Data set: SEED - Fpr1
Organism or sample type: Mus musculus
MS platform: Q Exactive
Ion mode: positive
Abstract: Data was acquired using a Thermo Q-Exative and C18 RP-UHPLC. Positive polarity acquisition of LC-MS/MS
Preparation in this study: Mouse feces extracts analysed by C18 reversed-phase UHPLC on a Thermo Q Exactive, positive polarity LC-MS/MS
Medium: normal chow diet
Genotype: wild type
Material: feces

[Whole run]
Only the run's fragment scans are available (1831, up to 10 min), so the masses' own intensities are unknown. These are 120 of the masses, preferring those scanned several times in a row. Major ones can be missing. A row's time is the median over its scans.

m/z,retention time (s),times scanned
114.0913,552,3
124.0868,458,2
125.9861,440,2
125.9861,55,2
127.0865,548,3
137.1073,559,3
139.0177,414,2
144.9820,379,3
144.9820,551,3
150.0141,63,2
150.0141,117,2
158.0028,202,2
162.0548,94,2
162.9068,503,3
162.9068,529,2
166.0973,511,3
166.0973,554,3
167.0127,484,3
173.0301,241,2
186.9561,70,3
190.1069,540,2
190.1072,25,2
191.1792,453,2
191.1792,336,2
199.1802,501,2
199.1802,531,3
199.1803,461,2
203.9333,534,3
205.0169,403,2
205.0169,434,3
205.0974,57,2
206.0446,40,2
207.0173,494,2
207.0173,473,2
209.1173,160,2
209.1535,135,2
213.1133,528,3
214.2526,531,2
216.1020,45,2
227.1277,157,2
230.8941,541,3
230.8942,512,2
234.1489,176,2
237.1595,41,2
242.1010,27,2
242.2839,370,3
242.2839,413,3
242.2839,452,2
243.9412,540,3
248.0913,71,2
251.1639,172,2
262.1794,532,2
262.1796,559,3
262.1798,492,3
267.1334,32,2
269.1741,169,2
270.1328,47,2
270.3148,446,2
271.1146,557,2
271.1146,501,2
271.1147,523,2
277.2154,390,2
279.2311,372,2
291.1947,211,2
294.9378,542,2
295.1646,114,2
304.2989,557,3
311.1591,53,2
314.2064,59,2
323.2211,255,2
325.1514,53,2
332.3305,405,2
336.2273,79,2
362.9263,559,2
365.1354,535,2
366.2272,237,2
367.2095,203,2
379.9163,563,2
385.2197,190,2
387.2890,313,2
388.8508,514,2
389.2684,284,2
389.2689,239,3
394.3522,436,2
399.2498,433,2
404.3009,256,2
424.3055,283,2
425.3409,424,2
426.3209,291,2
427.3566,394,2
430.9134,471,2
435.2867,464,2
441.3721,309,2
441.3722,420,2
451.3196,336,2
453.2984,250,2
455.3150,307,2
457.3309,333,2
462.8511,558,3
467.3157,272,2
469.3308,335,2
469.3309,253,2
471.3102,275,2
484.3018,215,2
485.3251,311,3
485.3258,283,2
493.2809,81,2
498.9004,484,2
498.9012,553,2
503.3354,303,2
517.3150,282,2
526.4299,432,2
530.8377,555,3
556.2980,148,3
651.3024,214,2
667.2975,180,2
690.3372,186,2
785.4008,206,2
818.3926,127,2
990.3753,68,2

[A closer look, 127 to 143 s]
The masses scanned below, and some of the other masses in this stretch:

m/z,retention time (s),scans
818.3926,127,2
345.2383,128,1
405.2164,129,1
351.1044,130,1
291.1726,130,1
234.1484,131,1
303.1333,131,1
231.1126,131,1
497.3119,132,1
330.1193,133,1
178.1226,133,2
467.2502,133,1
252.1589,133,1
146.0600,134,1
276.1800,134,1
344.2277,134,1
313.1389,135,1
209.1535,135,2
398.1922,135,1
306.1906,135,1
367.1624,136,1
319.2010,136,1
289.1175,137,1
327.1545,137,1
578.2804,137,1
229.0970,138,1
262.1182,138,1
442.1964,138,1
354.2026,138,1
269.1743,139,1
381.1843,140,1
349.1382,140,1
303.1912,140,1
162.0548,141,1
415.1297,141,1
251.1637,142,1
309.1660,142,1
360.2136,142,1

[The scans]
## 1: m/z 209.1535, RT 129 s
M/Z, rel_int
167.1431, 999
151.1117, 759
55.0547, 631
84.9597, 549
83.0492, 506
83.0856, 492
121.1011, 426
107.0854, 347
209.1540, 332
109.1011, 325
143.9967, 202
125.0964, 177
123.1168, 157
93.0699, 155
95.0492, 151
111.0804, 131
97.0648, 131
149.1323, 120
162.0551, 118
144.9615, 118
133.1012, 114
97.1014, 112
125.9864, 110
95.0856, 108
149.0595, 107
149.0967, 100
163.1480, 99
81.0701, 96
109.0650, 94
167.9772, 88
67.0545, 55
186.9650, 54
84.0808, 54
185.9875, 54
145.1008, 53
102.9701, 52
The ion is C13H21O2+. (p = 1.00).
Assigned peaks:
  209.1540 precursor
  167.1431 C11H19O+
  163.1480 C12H19+
  151.1117 C10H15O+
  149.1323 C11H17+
  149.0967 C10H13O+
  145.1008 C11H13+
  133.1012 C10H13+
  125.0964 C8H13O+
  123.1168 C9H15+
  121.1011 C9H13+
  111.0804 C7H11O+
  109.1011 C8H13+
  109.0650 C7H9O+
  107.0854 C8H11+
  97.1014 C7H13+
  97.0648 C6H9O+
  95.0856 C7H11+
  95.0492 C6H7O+
  93.0699 C7H9+
  83.0856 C6H11+
  83.0492 C5H7O+
  81.0701 C6H9+
  67.0545 C5H7+
  55.0547 C4H7+

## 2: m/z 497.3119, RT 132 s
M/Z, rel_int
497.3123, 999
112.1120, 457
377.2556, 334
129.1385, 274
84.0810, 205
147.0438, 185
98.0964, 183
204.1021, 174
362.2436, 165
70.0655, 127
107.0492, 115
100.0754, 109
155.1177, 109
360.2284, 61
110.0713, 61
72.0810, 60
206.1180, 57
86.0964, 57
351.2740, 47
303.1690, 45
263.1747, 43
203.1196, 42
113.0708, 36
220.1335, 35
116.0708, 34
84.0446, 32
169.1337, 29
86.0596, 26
Likely formula C28H40N4O4 ([M+H]+, ion C28H41N4O4+). (p = 0.93).
Assigned peaks:
  497.3123 precursor
  377.2556 C20H33N4O3+
  362.2436 C20H32N3O3+
  360.2284 C20H30N3O3+
  351.2740 C19H35N4O2+
  303.1690 C17H23N2O3+
  263.1747 C15H23N2O2+
  220.1335 C13H18NO2+
  206.1180 C12H16NO2+
  204.1021 C12H14NO2+
  169.1337 C9H17N2O+
  155.1177 C8H15N2O+
  147.0438 C9H7O2+
  129.1385 C7H17N2+
  116.0708 C5H10NO2+
  113.0708 C5H9N2O+
  112.1120 C7H14N+
  110.0713 C5H8N3+
  107.0492 C7H7O+
  100.0754 C5H10NO+
  98.0964 C6H12N+
  86.0964 C5H12N+
  86.0596 C4H8NO+
  84.0810 C5H10N+
  84.0446 C4H6NO+
  72.0810 C4H10N+
  70.0655 C4H8N+
Structure candidates for C28H40N4O4 [M+H]+, most likely first:
  O=C1CC(c2ccc(O)cc2)NCCCNCCCCN(C(=O)CCc2ccc(O)cc2)CCCN1 (in silico), p=20%
  something else, p=80%

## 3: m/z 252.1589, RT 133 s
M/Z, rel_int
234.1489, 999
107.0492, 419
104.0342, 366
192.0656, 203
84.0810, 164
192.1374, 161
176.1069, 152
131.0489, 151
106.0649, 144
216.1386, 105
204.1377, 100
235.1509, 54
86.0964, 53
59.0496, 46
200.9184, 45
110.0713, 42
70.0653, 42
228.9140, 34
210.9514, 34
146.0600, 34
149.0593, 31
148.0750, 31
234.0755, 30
The ion is C14H22NO3+. (p = 0.98).
Assigned peaks:
  234.1489 C14H20NO2+
  216.1386 C14H18NO+
  204.1377 C13H18NO+
  192.1374 C12H18NO+
  176.1069 C11H14NO+
  131.0489 C9H7O+
  107.0492 C7H7O+
  106.0649 C7H8N+
  104.0342 C3H6NO3+
  86.0964 C5H12N+
  84.0810 C5H10N+
  70.0653 C4H8N+
  59.0496 C3H7O+

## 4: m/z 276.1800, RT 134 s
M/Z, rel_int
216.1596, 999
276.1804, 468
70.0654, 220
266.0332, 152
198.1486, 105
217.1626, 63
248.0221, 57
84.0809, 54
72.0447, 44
Likely formula C13H25NO5 ([M+H]+, ion C13H26NO5+). (p = 0.83).
Assigned peaks:
  276.1804 precursor
  216.1596 C11H22NO3+
  198.1486 C11H20NO2+
  84.0809 C5H10N+
  72.0447 C3H6NO+
  70.0654 C4H8N+

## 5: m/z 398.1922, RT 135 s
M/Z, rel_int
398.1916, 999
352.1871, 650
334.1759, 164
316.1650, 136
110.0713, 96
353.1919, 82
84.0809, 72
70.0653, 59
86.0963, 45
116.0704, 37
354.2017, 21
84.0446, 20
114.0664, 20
Tentative composition C18H28N3O7+. (p = 0.64).
Assigned peaks:
  398.1916 precursor
  352.1871 C17H26N3O5+
  334.1759 C17H24N3O4+
  316.1650 C17H22N3O3+
  116.0704 C5H10NO2+
  110.0713 C5H8N3+
  86.0963 C5H12N+
  84.0809 C5H10N+
  70.0653 C4H8N+

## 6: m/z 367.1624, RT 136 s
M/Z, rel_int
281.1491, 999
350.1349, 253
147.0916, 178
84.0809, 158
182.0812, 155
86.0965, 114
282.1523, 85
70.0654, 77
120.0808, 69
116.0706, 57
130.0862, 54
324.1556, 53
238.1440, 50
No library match. Ranked ion formulas (unconfirmed): C19H24N2NaO4+ 0.61; C16H23N4O6+ 0.18; C16H28KN2O5+ 0.10. The first would be C19H24N2O4 as [M+Na]+. Under C19H24N2NaO4+: assigned product ions: 350.1349 C19H21NNaO4+, 324.1556 C18H23NNaO3+, 281.1491 C14H21N2O4+, 238.1440 C13H20NO3+, 182.0812 C9H12NO3+, 147.0916 C9H11N2+, 130.0862 C6H12NO2+, 120.0808 C8H10N+, 116.0706 C5H10NO2+, 86.0965 C5H12N+, 84.0809 C5H10N+, 70.0654 C4H8N+.

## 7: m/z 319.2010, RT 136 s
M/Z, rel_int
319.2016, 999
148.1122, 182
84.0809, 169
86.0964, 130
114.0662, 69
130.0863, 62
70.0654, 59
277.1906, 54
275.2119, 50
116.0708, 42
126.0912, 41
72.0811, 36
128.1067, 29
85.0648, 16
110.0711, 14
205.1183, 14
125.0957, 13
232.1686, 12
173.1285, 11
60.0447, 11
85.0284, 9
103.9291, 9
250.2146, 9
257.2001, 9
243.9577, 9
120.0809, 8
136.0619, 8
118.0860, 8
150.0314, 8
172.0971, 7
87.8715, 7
Tentative composition C18H27N2O3+. Another ion of the same compound would help confirm this. (p = 0.63).
Assigned peaks:
  319.2016 precursor
  277.1906 C16H25N2O2+
  275.2119 C17H27N2O+
  257.2001 C17H25N2+
  232.1686 C15H22NO+
  173.1285 C8H17N2O2+
  172.0971 C8H14NO3+
  148.1122 C10H14N+
  130.0863 C6H12NO2+
  128.1067 C7H14NO+
  126.0912 C7H12NO+
  125.0957 C8H13O+
  120.0809 C8H10N+
  118.0860 C5H12NO2+
  116.0708 C5H10NO2+
  86.0964 C5H12N+
  85.0648 C5H9O+
  85.0284 C4H5O2+
  84.0809 C5H10N+
  72.0811 C4H10N+
  70.0654 C4H8N+
  60.0447 C2H6NO+

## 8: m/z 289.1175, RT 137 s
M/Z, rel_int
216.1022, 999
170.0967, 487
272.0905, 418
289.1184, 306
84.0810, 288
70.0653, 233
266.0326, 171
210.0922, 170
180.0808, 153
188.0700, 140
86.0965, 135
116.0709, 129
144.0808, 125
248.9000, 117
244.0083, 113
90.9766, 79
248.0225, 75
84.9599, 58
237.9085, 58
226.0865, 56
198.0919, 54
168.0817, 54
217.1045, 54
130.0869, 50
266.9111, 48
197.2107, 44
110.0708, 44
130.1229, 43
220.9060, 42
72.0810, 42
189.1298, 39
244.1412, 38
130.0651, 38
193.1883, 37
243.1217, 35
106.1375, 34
Tentatively O=C(O)CCC1NC(C(=O)O)Cc2c1[nH]c1ccccc21 (C15H16N2O4, [M+H]+). (p = 0.53).
Assigned peaks:
  289.1184 precursor
  272.0905 C15H14NO4+
  226.0865 C14H12NO2+
  216.1022 C13H14NO2+
  210.0922 C14H12NO+
  198.0919 C13H12NO+
  188.0700 C11H10NO2+
  180.0808 C13H10N+
  170.0967 C12H12N+
  168.0817 C12H10N+
  144.0808 C10H10N+
  130.0869 C6H12NO2+
  116.0709 C5H10NO2+
  86.0965 C5H12N+
  84.0810 C5H10N+
  72.0810 C4H10N+
  70.0653 C4H8N+
Structure candidates for C15H16N2O4 [M+H]+, most likely first:
  O=C(O)CCC1NC(C(=O)O)Cc2c1[nH]c1ccccc21, p=53%
  O=C(O)CCC1(C(=O)O)NCCc2c1[nH]c1ccccc21, p=4%
  something else, p=43%

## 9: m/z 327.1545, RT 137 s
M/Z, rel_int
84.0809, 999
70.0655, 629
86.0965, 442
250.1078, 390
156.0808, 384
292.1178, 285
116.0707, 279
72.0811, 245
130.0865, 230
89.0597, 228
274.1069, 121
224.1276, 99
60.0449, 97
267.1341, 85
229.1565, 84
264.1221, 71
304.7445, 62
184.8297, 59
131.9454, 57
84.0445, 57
Tentative composition C15H23N2O6+. (p = 0.70).
Assigned peaks:
  292.1178 C15H18NO5+
  274.1069 C15H16NO4+
  267.1341 C13H19N2O4+
  264.1221 C14H18NO4+
  250.1078 C13H16NO4+
  224.1276 C12H18NO3+
  156.0808 C11H10N+
  130.0865 C6H12NO2+
  116.0707 C5H10NO2+
  89.0597 C4H9O2+
  86.0965 C5H12N+
  84.0809 C5H10N+
  84.0445 C4H6NO+
  72.0811 C4H10N+
  70.0655 C4H8N+
  60.0449 C2H6NO+

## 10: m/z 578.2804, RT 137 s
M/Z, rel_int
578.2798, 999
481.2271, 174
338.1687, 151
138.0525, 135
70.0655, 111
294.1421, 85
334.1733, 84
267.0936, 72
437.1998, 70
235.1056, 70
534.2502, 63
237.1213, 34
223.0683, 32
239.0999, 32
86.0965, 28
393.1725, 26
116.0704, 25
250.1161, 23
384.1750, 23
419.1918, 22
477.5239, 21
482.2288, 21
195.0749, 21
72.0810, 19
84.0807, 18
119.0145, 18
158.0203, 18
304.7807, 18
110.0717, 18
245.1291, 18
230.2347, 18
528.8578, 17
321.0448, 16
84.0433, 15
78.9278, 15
Likely formula C25H41N5O9 ([M+Na]+, ion C25H41N5NaO9+). (p = 0.91).
Assigned peaks:
  578.2798 precursor
  437.1998 C18H30N4NaO7+
  338.1687 C14H25N3NaO5+
  321.0448 C10H10N4NaO7+
  267.0936 C7H15N4O7+
  250.1161 C10H17N3NaO3+
  239.0999 C9H16N2NaO4+
  237.1213 C10H18N2NaO3+
  235.1056 C10H16N2NaO3+
  230.2347 C11H28N5+
  138.0525 C5H9NNaO2+
  116.0704 C5H10NO2+
  110.0717 C5H8N3+
  86.0965 C5H12N+
  84.0807 C5H10N+
  72.0810 C4H10N+
  70.0655 C4H8N+

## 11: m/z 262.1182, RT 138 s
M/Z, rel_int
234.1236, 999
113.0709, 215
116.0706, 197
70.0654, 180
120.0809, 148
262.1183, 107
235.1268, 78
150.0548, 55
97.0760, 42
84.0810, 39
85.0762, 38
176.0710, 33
Tentative composition C13H16N3O3+. (p = 0.66).
Assigned peaks:
  262.1183 precursor
  234.1236 C12H16N3O2+
  150.0548 C8H8NO2+
  120.0809 C8H10N+
  116.0706 C5H10NO2+
  113.0709 C5H9N2O+
  97.0760 C5H9N2+
  70.0654 C4H8N+

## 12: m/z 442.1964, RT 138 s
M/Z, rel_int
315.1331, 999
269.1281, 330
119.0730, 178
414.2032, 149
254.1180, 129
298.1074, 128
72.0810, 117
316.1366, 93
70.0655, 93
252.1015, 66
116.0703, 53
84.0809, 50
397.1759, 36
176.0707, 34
Likely formula C23H27N3O6 ([M+H]+, ion C23H28N3O6+). (p = 0.99). Class: Carboxylic acids and derivatives.
Assigned peaks:
  414.2032 C22H28N3O5+
  315.1331 C17H19N2O4+
  298.1074 C17H16NO4+
  269.1281 C16H17N2O2+
  254.1180 C16H16NO2+
  252.1015 C16H14NO2+
  119.0730 C8H9N+•
  116.0703 C5H10NO2+
  84.0809 C5H10N+
  72.0810 C4H10N+
  70.0655 C4H8N+
Structure candidates for C23H27N3O6 [M+H]+, most likely first:
  CC(C)C1NC(=O)C(N)Cc2ccc(O)c(c2)Oc2ccc(cc2)CC(C(=O)O)NC1=O (in silico), p=17%
  something else, p=83%

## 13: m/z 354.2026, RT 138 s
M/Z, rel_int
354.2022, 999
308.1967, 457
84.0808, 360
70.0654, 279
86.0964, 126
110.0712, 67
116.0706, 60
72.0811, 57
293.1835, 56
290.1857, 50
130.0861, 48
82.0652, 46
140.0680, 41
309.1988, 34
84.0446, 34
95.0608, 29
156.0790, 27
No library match. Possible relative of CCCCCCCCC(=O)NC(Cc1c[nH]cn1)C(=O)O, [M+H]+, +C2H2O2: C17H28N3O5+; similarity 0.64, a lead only. Ranked ion formulas (unconfirmed): C17H28N3O5+ 0.75. The first would be C17H27N3O5 as [M+H]+. Under C17H28N3O5+: peaks explained: 308.1967 C16H26N3O3+, 290.1857 C16H24N3O2+, 130.0861 C6H12NO2+, 116.0706 C5H10NO2+, 110.0712 C5H8N3+, 95.0608 C5H7N2+, 86.0964 C5H12N+, 84.0808 C5H10N+, 84.0446 C4H6NO+, 82.0652 C5H8N+, 72.0811 C4H10N+, 70.0654 C4H8N+. Mass differences fit CH2O2 to 308.1967.

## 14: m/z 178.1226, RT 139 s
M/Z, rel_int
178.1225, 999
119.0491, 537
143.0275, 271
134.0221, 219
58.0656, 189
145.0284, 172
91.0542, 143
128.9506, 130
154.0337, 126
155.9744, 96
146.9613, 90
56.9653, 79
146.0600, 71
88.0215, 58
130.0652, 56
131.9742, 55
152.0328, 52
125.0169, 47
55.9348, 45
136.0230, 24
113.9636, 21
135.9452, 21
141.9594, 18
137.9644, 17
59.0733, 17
The ion is C11H16NO+.

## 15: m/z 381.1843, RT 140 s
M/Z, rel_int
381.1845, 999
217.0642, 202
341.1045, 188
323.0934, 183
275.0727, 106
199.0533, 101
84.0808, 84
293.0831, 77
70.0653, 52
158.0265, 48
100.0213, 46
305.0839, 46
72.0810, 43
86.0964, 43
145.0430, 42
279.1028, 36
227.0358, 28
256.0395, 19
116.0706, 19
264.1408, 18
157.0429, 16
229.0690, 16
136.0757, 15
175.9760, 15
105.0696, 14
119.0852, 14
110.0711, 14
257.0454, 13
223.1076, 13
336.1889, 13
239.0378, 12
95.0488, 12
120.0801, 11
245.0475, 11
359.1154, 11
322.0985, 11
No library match. No formula scored well. Low-mass fragments fit 136.0757 C8H10NO+, 120.0801 C8H10N+, 119.0852 C9H11+, 116.0706 C5H10NO2+, 110.0711 C5H8N3+, 105.0696 C8H9+, 86.0964 C5H12N+, 84.0808 C5H10N+, 72.0810 C4H10N+, 70.0653 C4H8N+. Possible markers: 86.0964 (leucine or isoleucine immonium), 84.0808 (lysine or pipecolate immonium), 70.0653 (proline immonium).

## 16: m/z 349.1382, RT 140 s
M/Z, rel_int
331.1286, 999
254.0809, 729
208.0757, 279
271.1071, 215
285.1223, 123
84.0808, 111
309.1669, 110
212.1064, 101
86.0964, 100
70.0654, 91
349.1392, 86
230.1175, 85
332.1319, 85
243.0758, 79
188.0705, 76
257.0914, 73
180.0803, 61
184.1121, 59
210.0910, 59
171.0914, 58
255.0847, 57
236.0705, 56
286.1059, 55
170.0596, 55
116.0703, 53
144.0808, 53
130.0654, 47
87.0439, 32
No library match. Ranked ion formulas (unconfirmed): C17H21N2O6+ 0.71. The first would be C17H20N2O6 as [M+H]+. Under C17H21N2O6+: fragments: 331.1286 C17H19N2O5+, 285.1223 C16H17N2O3+, 271.1071 C15H15N2O3+, 257.0914 C14H13N2O3+, 254.0809 C15H12NO3+, 243.0758 C13H11N2O3+, 236.0705 C15H10NO2+, 230.1175 C14H16NO2+, 212.1064 C14H14NO+, 210.0910 C14H12NO+, 208.0757 C14H10NO+, 188.0705 C11H10NO2+, 184.1121 C13H14N+, 180.0803 C13H10N+, 171.0914 C11H11N2+, 170.0596 C11H8NO+, 144.0808 C10H10N+, 130.0654 C9H8N+, 116.0703 C5H10NO2+, 86.0964 C5H12N+, 84.0808 C5H10N+, 70.0654 C4H8N+. Mass differences fit H2O to 331.1286, CH2O2 + H2O to 285.1223.

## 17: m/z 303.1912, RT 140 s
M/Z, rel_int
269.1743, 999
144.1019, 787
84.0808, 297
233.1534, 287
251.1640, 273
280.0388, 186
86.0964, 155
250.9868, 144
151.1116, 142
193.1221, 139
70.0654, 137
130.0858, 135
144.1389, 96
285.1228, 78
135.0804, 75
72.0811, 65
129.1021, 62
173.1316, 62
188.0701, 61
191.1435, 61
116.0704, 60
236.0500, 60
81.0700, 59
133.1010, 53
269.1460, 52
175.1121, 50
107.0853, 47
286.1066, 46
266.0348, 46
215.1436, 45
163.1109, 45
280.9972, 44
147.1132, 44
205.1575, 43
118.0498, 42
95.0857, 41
Tentative composition C14H27N2O5+. The call may need more than this one scan.

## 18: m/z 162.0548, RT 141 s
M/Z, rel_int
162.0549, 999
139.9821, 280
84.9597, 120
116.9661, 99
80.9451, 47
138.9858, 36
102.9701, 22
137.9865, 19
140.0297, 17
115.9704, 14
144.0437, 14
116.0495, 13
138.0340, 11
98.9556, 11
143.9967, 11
Reads as magnesium adduct ion (MgC3H12N3OS+). (p = 0.56)

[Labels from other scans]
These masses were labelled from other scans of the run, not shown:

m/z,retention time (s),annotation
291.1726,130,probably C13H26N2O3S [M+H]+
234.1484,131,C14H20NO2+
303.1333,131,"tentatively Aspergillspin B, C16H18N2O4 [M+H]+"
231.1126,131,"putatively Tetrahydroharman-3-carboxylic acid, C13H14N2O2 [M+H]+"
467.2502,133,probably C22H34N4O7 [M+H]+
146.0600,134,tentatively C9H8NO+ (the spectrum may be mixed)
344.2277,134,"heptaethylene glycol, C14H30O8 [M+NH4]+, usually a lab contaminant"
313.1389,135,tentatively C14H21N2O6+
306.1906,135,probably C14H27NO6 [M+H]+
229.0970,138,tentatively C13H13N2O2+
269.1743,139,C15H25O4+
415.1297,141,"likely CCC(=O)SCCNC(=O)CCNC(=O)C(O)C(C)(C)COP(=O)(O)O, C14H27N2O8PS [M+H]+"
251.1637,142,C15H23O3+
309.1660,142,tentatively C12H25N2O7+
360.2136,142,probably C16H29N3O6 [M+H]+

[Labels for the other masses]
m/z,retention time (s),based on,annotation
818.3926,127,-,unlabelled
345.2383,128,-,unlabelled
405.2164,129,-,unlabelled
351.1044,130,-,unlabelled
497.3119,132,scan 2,probably C28H40N4O4 [M+H]+
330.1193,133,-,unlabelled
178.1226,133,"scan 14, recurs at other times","probably C11H16NO+ (perhaps background, or a peak's tail)"
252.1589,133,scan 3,C14H22NO3+
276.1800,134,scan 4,probably C13H25NO5 [M+H]+
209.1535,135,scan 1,C13H21O2+
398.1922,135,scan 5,tentatively C18H28N3O7+
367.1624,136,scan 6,unlabelled
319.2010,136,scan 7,tentatively C18H27N2O3+
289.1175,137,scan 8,"tentatively O=C(O)CCC1NC(C(=O)O)Cc2c1[nH]c1ccccc21, C15H16N2O4 [M+H]+"
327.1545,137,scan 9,tentatively C15H23N2O6+
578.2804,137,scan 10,probably C25H41N5O9 [M+Na]+
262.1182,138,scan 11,tentatively C13H16N3O3+
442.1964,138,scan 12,probably C23H27N3O6 [M+H]+
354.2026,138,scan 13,unlabelled
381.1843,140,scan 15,unlabelled
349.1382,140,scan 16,unlabelled
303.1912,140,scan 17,tentatively C14H27N2O5+
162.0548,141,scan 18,probably a magnesium adduct ion